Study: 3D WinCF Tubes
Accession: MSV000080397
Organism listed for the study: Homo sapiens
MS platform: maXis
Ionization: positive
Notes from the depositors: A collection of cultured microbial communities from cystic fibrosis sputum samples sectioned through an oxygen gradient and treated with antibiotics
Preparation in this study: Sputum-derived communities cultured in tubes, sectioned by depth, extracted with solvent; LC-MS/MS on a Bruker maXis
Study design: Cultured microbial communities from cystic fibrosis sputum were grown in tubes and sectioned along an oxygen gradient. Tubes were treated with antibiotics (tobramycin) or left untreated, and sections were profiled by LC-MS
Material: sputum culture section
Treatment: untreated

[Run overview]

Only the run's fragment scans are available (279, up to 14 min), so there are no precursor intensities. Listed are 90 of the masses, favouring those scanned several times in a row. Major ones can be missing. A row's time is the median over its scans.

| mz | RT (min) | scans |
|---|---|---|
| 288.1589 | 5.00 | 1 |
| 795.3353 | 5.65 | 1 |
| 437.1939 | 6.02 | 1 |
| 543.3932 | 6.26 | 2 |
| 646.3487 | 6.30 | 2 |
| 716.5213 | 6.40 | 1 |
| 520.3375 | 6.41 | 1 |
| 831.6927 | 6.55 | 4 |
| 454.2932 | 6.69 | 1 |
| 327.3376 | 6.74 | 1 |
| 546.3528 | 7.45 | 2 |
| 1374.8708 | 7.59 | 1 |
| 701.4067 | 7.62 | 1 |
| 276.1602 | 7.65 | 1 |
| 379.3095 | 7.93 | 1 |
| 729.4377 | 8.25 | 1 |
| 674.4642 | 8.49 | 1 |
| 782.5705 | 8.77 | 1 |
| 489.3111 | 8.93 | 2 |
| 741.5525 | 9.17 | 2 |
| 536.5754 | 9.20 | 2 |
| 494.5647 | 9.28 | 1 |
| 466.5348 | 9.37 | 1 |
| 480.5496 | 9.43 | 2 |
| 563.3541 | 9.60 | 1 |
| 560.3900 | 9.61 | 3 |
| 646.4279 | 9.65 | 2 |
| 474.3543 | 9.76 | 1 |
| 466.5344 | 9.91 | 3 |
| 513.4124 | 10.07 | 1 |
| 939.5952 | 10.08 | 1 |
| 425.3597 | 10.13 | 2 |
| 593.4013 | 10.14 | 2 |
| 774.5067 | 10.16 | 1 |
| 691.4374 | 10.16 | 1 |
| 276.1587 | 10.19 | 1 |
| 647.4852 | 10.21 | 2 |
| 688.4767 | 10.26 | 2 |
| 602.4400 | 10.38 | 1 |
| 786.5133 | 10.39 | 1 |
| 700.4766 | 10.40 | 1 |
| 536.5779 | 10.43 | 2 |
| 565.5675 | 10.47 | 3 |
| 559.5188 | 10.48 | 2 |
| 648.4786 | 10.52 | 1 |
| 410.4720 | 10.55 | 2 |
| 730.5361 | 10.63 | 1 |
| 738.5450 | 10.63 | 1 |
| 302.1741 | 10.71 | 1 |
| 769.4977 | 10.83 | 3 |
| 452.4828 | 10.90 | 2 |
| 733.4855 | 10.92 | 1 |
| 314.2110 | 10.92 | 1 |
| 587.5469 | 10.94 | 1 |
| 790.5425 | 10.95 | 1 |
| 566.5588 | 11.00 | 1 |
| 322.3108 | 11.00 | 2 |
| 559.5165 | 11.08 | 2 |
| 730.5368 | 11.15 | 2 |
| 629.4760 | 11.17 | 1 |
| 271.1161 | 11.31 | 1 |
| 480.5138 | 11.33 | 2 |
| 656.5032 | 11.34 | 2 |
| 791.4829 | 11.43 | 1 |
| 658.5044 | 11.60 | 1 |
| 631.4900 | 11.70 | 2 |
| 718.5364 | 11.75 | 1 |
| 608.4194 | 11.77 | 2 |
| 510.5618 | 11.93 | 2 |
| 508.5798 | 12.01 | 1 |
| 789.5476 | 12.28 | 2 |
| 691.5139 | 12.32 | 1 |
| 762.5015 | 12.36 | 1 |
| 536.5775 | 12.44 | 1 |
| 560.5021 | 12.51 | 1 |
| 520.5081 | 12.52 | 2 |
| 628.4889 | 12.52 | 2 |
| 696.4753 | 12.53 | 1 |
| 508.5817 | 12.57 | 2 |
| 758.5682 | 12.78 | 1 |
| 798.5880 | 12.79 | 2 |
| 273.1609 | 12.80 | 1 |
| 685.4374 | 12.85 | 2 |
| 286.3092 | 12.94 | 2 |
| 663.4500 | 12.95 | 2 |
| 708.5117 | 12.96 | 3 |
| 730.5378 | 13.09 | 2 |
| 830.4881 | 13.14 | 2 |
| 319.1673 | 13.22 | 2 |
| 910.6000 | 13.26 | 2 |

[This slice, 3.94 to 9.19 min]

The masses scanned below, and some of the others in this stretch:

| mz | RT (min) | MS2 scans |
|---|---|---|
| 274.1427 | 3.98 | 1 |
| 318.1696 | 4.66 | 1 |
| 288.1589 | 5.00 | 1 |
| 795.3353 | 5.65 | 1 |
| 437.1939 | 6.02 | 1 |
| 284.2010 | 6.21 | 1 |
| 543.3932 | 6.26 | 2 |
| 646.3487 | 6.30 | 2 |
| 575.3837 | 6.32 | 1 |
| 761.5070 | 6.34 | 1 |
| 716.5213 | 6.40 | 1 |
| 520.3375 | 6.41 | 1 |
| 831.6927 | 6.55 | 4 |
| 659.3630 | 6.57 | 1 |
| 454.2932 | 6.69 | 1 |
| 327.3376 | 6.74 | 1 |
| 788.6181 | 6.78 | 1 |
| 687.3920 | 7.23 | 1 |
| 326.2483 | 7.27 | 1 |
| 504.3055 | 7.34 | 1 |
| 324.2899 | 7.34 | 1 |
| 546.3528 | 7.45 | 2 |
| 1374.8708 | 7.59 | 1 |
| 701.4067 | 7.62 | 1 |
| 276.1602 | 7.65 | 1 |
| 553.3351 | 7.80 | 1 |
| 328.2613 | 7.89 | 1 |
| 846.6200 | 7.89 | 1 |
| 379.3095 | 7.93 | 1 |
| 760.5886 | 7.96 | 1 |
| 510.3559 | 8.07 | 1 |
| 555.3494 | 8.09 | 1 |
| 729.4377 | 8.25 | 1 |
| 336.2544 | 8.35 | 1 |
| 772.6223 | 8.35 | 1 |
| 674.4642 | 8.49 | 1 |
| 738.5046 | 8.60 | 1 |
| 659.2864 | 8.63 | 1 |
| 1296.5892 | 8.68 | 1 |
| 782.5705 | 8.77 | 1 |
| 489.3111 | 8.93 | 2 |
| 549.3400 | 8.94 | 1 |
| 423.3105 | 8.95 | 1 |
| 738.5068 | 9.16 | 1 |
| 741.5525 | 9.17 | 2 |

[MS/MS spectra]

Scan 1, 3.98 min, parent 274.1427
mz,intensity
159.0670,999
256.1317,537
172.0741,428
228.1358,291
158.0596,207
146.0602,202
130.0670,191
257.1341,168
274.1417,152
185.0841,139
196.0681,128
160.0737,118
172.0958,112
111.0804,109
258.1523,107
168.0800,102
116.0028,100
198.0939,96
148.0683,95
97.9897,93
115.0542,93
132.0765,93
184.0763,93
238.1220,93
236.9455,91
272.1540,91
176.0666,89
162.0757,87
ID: C16H20NO3+; most likely C16H19NO3 as [M+H]+. No structure assigned.
Annotated peaks: 111.0804 C7H11O+ loss of C9H9NO2; 115.0542 C9H7+ loss of C7H13NO3; 146.0602 C9H8NO+ loss of C7H12O2; 158.0596 C10H8NO+ loss of C6H12O2; 160.0737 C10H10NO+ loss of C6H10O2; 168.0800 C12H10N+ loss of C4H10O3; 172.0741 C11H10NO+ loss of C5H10O2; 172.0958 C8H14NO3+ loss of C8H6; 184.0763 C12H10NO+ loss of C4H10O2; 228.1358 C15H18NO+ loss of CH2O2; 238.1220 C16H16NO+ loss of 2 H2O; 256.1317 C16H18NO2+ loss of H2O; 274.1417 precursor
Chance of each structure for C16H19NO3 [M+H]+: O=C(O)CCCCCCc1cc(=O)c2ccccc2[nH]1 (in silico), p=0.12; 2-hexyl-4-oxo-3H-quinoline-3-carboxylic acid, CCCCCCC1=Nc2ccccc2C(=O)C1C(=O)O, p=0.04; not listed, p=0.84

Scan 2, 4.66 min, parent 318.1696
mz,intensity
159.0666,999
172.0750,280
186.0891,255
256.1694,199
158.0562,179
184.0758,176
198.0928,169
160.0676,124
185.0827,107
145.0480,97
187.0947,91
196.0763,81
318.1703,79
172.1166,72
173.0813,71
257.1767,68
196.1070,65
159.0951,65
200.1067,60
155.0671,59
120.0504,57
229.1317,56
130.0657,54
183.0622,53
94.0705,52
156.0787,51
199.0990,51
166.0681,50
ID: Ion formula probably C18H24NO4+. Likely class: Quinolines and derivatives.
Annotated peaks: 130.0657 C9H8N+ loss of C9H16O4; 145.0480 C6H9O4+ loss of C12H15N; 172.0750 C11H10NO+ loss of C7H14O3; 184.0758 C12H10NO+ loss of C6H14O3; 186.0891 C12H12NO+ loss of C6H12O3; 200.1067 C13H14NO+ loss of C5H10O3; 256.1694 C17H22NO+ loss of CH2O3; 318.1703 precursor

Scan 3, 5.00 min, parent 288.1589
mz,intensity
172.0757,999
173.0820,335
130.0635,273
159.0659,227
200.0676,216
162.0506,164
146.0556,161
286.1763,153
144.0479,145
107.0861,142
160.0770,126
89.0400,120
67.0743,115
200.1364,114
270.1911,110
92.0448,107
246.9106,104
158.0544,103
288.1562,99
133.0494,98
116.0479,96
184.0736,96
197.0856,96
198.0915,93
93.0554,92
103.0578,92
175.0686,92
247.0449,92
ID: C17H22NO3+; most likely C17H21NO3 as [M+H]+. No structure assigned.

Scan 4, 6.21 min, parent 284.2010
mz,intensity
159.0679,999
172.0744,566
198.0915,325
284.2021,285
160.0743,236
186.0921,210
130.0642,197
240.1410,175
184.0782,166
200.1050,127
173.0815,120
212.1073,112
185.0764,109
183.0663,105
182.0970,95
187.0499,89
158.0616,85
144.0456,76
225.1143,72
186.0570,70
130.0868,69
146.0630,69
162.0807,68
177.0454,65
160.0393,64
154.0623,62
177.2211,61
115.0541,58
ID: C19H26NO+; most likely C19H25NO as [M+H]+. No structure assigned. Likely class: Quinolines and derivatives.
Annotated peaks: 115.0541 C9H7+ loss of C10H19NO; 130.0642 C9H8N+ loss of C10H18O; 160.0743 C10H10NO+ loss of C9H16; 172.0744 C11H10NO+ loss of C8H16; 182.0970 C13H12N+ loss of C6H14O; 186.0921 C12H12NO+ loss of C7H14; 198.0915 C13H12NO+ loss of C6H14; 200.1050 C13H14NO+ loss of C6H12; 212.1073 C14H14NO+ loss of C5H12; 284.2021 precursor
Chance of each structure for C19H25NO [M+H]+: CCCCCCCC=CCc1cc(=O)c2ccccc2[nH]1 (in silico), p=0.10; not listed, p=0.90

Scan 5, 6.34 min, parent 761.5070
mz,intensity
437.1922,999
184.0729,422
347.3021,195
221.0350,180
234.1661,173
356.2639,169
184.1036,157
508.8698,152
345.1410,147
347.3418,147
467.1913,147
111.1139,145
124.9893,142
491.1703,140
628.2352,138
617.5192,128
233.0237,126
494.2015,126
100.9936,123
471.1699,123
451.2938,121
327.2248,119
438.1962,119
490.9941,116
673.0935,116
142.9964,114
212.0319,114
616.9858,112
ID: A weak lead: PS 33:3, C39H70NO10P, [M+NH4]+.
Annotated peaks: 142.9964 C5H3O5+; 184.0729 C5H15NO4P+; 437.1922 C19H34O9P+

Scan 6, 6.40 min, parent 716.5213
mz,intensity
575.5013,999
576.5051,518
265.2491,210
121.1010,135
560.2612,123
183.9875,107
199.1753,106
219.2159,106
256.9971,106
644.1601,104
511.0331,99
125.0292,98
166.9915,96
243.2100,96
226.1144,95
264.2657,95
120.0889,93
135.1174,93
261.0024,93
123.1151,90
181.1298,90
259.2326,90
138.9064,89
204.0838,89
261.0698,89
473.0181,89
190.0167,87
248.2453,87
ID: [M+H]+ of PE 34:2, C39H74NO8P (rule-based lipid annotation).
Annotated peaks: 121.1010 C9H13+; 123.1151 C9H15+; 135.1174 C10H15+; 243.2100 C18H27+; 264.2657 C18H34N+; 575.5013 C37H67O4+ loss of C2H8NO4P; 576.5051 C33H71NO4P+ loss of C6H4O4

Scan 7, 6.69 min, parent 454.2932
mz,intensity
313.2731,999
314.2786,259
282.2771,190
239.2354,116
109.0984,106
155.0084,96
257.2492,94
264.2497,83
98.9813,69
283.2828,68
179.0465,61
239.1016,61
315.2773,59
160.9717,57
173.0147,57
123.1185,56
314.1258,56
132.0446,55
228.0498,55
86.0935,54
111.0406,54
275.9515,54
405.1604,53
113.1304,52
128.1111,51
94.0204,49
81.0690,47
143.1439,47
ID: lysophosphatidylethanolamine; LPE 16:0; C21H44NO7P; [M+H]+.
Annotated peaks: 81.0690 C6H9+; 132.0446 C8H6NO+; 143.1439 C9H19O+; 179.0465 C6H12O4P+; 239.1016 C9H20O5P+; 239.2354 C16H31O+; 282.2771 C18H36NO+ loss of C3H9O6P; 313.2731 C19H37O3+ loss of C2H8NO4P

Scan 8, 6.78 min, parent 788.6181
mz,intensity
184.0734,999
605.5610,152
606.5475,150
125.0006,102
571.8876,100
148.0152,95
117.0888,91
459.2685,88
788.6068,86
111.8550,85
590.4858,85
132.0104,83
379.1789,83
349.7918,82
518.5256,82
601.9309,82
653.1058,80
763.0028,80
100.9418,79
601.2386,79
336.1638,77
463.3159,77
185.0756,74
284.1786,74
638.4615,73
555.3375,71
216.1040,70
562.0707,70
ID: PC 36:1, C44H86NO8P, [M+H]+; phosphatidylcholine by its class-specific fragments.
Annotated peaks: 125.0006 C2H6O4P+; 148.0152 C4H7NO3P+; 184.0734 C5H15NO4P+; 463.3159 C24H48O6P+; 518.5256 C35H68NO+; 590.4858 C33H69NO5P+ loss of C11H18O3; 788.6068 precursor

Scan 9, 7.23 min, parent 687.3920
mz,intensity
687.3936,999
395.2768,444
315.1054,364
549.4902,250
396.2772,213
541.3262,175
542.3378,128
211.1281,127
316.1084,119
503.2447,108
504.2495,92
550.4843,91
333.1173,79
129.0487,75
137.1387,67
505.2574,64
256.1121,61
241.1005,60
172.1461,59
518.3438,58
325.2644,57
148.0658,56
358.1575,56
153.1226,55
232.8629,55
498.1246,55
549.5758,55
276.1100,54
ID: Ion formula probably C33H60NaO13+.
Annotated peaks: 211.1281 C10H20NaO3+; 241.1005 C19H13+; 505.2574 C22H42NaO11+ loss of C11H18O2; 687.3936 precursor

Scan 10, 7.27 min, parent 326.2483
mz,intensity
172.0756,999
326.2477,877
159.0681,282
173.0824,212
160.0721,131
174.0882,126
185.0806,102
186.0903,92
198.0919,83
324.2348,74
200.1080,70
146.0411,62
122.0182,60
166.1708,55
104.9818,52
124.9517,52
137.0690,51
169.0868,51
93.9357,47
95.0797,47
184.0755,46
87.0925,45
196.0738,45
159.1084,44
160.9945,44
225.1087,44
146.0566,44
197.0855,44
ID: C22H32NO+; most likely C22H31NO as [M+H]+. No structure assigned. Likely class: Quinolines and derivatives.
Annotated peaks: 172.0756 C11H10NO+ loss of C11H22; 184.0755 C12H10NO+ loss of C10H22; 186.0903 C12H12NO+ loss of C10H20; 198.0919 C13H12NO+ loss of C9H20; 200.1080 C13H14NO+ loss of C9H18; 326.2477 precursor

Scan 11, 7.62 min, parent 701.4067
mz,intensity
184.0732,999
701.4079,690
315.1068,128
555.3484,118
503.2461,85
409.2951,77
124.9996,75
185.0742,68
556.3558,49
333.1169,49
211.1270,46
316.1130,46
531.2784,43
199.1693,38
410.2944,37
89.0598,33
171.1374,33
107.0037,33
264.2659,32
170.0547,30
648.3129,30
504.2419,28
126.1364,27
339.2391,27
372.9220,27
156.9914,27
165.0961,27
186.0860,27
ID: Neutral losses: C6H10O4 to 555.3484. Tentative formulas, best first: C41H54FN4O5+ 0.33.

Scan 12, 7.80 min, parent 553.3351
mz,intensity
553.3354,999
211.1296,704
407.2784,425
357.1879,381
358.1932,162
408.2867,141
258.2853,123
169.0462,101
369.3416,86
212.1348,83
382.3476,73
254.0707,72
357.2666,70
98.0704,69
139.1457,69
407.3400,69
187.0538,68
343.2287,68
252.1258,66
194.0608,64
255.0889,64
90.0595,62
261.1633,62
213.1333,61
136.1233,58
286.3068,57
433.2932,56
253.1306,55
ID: C28H50NaO9+; most likely C28H50O9 as [M+Na]+. No structure assigned. Likely class: Fatty Acyls. This scan alone may not settle the call.
Annotated peaks: 169.0462 C6H10NaO4+; 211.1296 C10H20NaO3+; 261.1633 C20H21+; 553.3354 precursor
Chance of each structure for C28H50O9 [M+Na]+: CCCCCCC=CCC(CC(=O)OC(CCCCCCC)CC(=O)O)OC1OC(C)C(O)C(O)C1O, p=0.11; CCCCCCCC=CC(CC(=O)O)OC(=O)CC(CCCCCCC)OC1OC(C)C(O)C(O)C1O (in silico), p=0.10; not listed, p=0.79

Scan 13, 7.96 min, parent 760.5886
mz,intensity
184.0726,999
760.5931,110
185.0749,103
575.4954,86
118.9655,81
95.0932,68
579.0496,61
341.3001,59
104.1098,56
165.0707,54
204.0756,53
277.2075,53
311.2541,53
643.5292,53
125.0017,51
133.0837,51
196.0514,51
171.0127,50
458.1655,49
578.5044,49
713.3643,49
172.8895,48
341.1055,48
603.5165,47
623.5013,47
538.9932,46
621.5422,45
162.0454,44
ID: PC 34:1, C42H82NO8P, [M+H]+; phosphatidylcholine by its class-specific fragments.
Annotated peaks: 165.0707 C13H9+; 184.0726 C5H15NO4P+; 621.5422 C39H73O5+ loss of C3H10NO3P; 643.5292 C41H71O5+

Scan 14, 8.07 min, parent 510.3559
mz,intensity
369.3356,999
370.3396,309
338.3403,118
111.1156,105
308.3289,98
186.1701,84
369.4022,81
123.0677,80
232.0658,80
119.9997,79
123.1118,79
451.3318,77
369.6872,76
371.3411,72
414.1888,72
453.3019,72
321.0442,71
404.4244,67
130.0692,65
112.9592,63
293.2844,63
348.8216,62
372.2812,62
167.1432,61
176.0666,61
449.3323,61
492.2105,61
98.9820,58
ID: Level 3: LPE 20:0 | C25H52NO7P | [M+H]+.
Annotated peaks: 111.1156 C8H15+; 167.1432 C11H19O+; 293.2844 C20H37O+; 308.3289 C21H42N+; 338.3403 C22H44NO+ loss of C3H9O6P; 369.3356 C23H45O3+ loss of C2H8NO4P

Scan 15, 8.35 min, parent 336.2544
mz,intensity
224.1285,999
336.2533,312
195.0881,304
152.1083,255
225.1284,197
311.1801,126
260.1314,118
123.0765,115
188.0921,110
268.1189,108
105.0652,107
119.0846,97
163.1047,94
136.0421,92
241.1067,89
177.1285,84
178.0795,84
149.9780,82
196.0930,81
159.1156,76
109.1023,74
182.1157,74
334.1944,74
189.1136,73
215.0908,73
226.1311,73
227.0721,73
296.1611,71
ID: The ion is C20H34NO3+.
Annotated peaks: 119.0846 C9H11+; 159.1156 C12H15+ loss of C8H19NO3; 182.1157 C10H16NO2+ loss of C10H18O; 224.1285 C12H18NO3+ loss of C8H16; 336.2533 precursor

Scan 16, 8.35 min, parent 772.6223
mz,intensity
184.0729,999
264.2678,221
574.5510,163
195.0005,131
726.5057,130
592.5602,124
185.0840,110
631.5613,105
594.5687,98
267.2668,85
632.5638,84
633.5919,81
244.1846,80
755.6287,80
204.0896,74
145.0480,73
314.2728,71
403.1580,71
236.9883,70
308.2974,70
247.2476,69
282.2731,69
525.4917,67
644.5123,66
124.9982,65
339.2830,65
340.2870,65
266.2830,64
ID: Lipid: PC O-36:2 (C44H86NO7P, [M+H]+). Only the total of carbons and double bonds is known.
Annotated peaks: 124.9982 C2H6O4P+; 145.0480 C6H9O4+; 184.0729 C5H15NO4P+; 264.2678 C18H34N+; 266.2830 C18H36N+; 267.2668 C18H35O+; 574.5510 C38H72NO2+ loss of C6H15O5P; 631.5613 C41H75O4+; 633.5919 C38H82O4P+ loss of C6H5NO3

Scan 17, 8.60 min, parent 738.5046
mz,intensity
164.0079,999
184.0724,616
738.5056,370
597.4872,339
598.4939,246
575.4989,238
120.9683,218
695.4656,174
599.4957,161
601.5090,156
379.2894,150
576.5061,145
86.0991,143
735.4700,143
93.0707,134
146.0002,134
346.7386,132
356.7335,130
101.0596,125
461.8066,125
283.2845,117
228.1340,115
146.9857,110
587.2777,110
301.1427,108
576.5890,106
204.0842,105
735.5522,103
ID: Ion formula probably C39H74NNaO8P+. Likely class: Glycerophospholipids.
Annotated peaks: 93.0707 C7H9+; 101.0596 C5H9O2+; 120.9683 C2H2O4P+; 146.0002 C4H5NO3P+; 164.0079 C2H8NNaO4P+; 695.4656 C37H69NaO8P+ loss of C2H5N; 738.5056 precursor

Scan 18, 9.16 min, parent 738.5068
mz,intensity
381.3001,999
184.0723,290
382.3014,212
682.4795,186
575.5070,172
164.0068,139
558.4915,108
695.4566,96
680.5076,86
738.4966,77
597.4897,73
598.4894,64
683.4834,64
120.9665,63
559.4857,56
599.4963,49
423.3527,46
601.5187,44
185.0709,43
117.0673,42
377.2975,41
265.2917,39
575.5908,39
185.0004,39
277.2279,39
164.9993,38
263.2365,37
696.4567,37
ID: Ion formula probably C39H74NNaO8P+. Another ion of the same compound would help confirm this.
Annotated peaks: 164.0068 C2H8NNaO4P+; 381.3001 C23H41O4+; 599.4963 C37H68NaO4+ loss of C2H6NO4P; 695.4566 C37H69NaO8P+ loss of C2H5N; 738.4966 precursor

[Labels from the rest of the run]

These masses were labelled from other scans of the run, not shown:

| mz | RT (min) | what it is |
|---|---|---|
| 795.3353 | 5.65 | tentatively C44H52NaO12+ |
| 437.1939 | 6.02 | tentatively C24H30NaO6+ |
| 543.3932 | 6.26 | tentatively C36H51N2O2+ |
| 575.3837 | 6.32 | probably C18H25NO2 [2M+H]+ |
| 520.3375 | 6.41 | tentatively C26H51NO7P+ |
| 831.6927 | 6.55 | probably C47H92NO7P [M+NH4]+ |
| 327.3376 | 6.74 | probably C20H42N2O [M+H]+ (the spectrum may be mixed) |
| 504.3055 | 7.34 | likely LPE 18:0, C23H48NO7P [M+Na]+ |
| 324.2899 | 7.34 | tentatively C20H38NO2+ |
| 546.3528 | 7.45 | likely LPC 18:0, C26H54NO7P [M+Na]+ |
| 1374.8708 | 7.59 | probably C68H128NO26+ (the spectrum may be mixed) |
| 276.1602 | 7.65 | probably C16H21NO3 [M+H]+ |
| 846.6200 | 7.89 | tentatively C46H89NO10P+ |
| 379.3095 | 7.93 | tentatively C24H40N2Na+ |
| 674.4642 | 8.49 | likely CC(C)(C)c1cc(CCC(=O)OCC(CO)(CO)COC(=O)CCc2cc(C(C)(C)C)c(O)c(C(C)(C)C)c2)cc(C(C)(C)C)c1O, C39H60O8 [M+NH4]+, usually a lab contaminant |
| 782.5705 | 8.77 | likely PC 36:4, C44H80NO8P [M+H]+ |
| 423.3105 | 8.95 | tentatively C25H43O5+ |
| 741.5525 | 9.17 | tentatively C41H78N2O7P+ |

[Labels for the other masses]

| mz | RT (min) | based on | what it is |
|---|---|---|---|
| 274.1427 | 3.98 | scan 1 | probably C16H19NO3 [M+H]+ |
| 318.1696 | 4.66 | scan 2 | tentatively C18H24NO4+ |
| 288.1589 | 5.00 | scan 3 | probably C17H21NO3 [M+H]+ |
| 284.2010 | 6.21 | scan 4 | probably C19H25NO [M+H]+ |
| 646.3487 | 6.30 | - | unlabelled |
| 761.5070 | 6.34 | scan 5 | tentatively PS 33:3, C39H70NO10P [M+NH4]+ |
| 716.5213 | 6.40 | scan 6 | PE 34:2, C39H74NO8P [M+H]+ |
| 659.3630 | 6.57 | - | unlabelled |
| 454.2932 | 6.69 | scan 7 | LPE 16:0, C21H44NO7P [M+H]+ |
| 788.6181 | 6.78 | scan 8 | PC 36:1, C44H86NO8P [M+H]+ |
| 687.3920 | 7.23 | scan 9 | tentatively C33H60NaO13+ |
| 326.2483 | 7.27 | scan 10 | probably C22H31NO [M+H]+ |
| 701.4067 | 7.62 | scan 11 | unlabelled |
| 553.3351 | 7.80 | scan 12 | probably C28H50O9 [M+Na]+ |
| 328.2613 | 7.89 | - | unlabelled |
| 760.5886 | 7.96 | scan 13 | PC 34:1, C42H82NO8P [M+H]+ |
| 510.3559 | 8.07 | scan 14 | LPE 20:0, C25H52NO7P [M+H]+ |
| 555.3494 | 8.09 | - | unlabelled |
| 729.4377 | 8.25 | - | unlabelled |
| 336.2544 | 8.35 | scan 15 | C20H34NO3+ |
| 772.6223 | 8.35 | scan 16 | PC O-36:2, C44H86NO7P [M+H]+ |
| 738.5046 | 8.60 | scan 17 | tentatively C39H74NNaO8P+ |
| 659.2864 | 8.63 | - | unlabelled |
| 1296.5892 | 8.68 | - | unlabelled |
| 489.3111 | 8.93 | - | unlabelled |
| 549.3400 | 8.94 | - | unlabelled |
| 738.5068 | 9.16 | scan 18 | tentatively C39H74NNaO8P+ |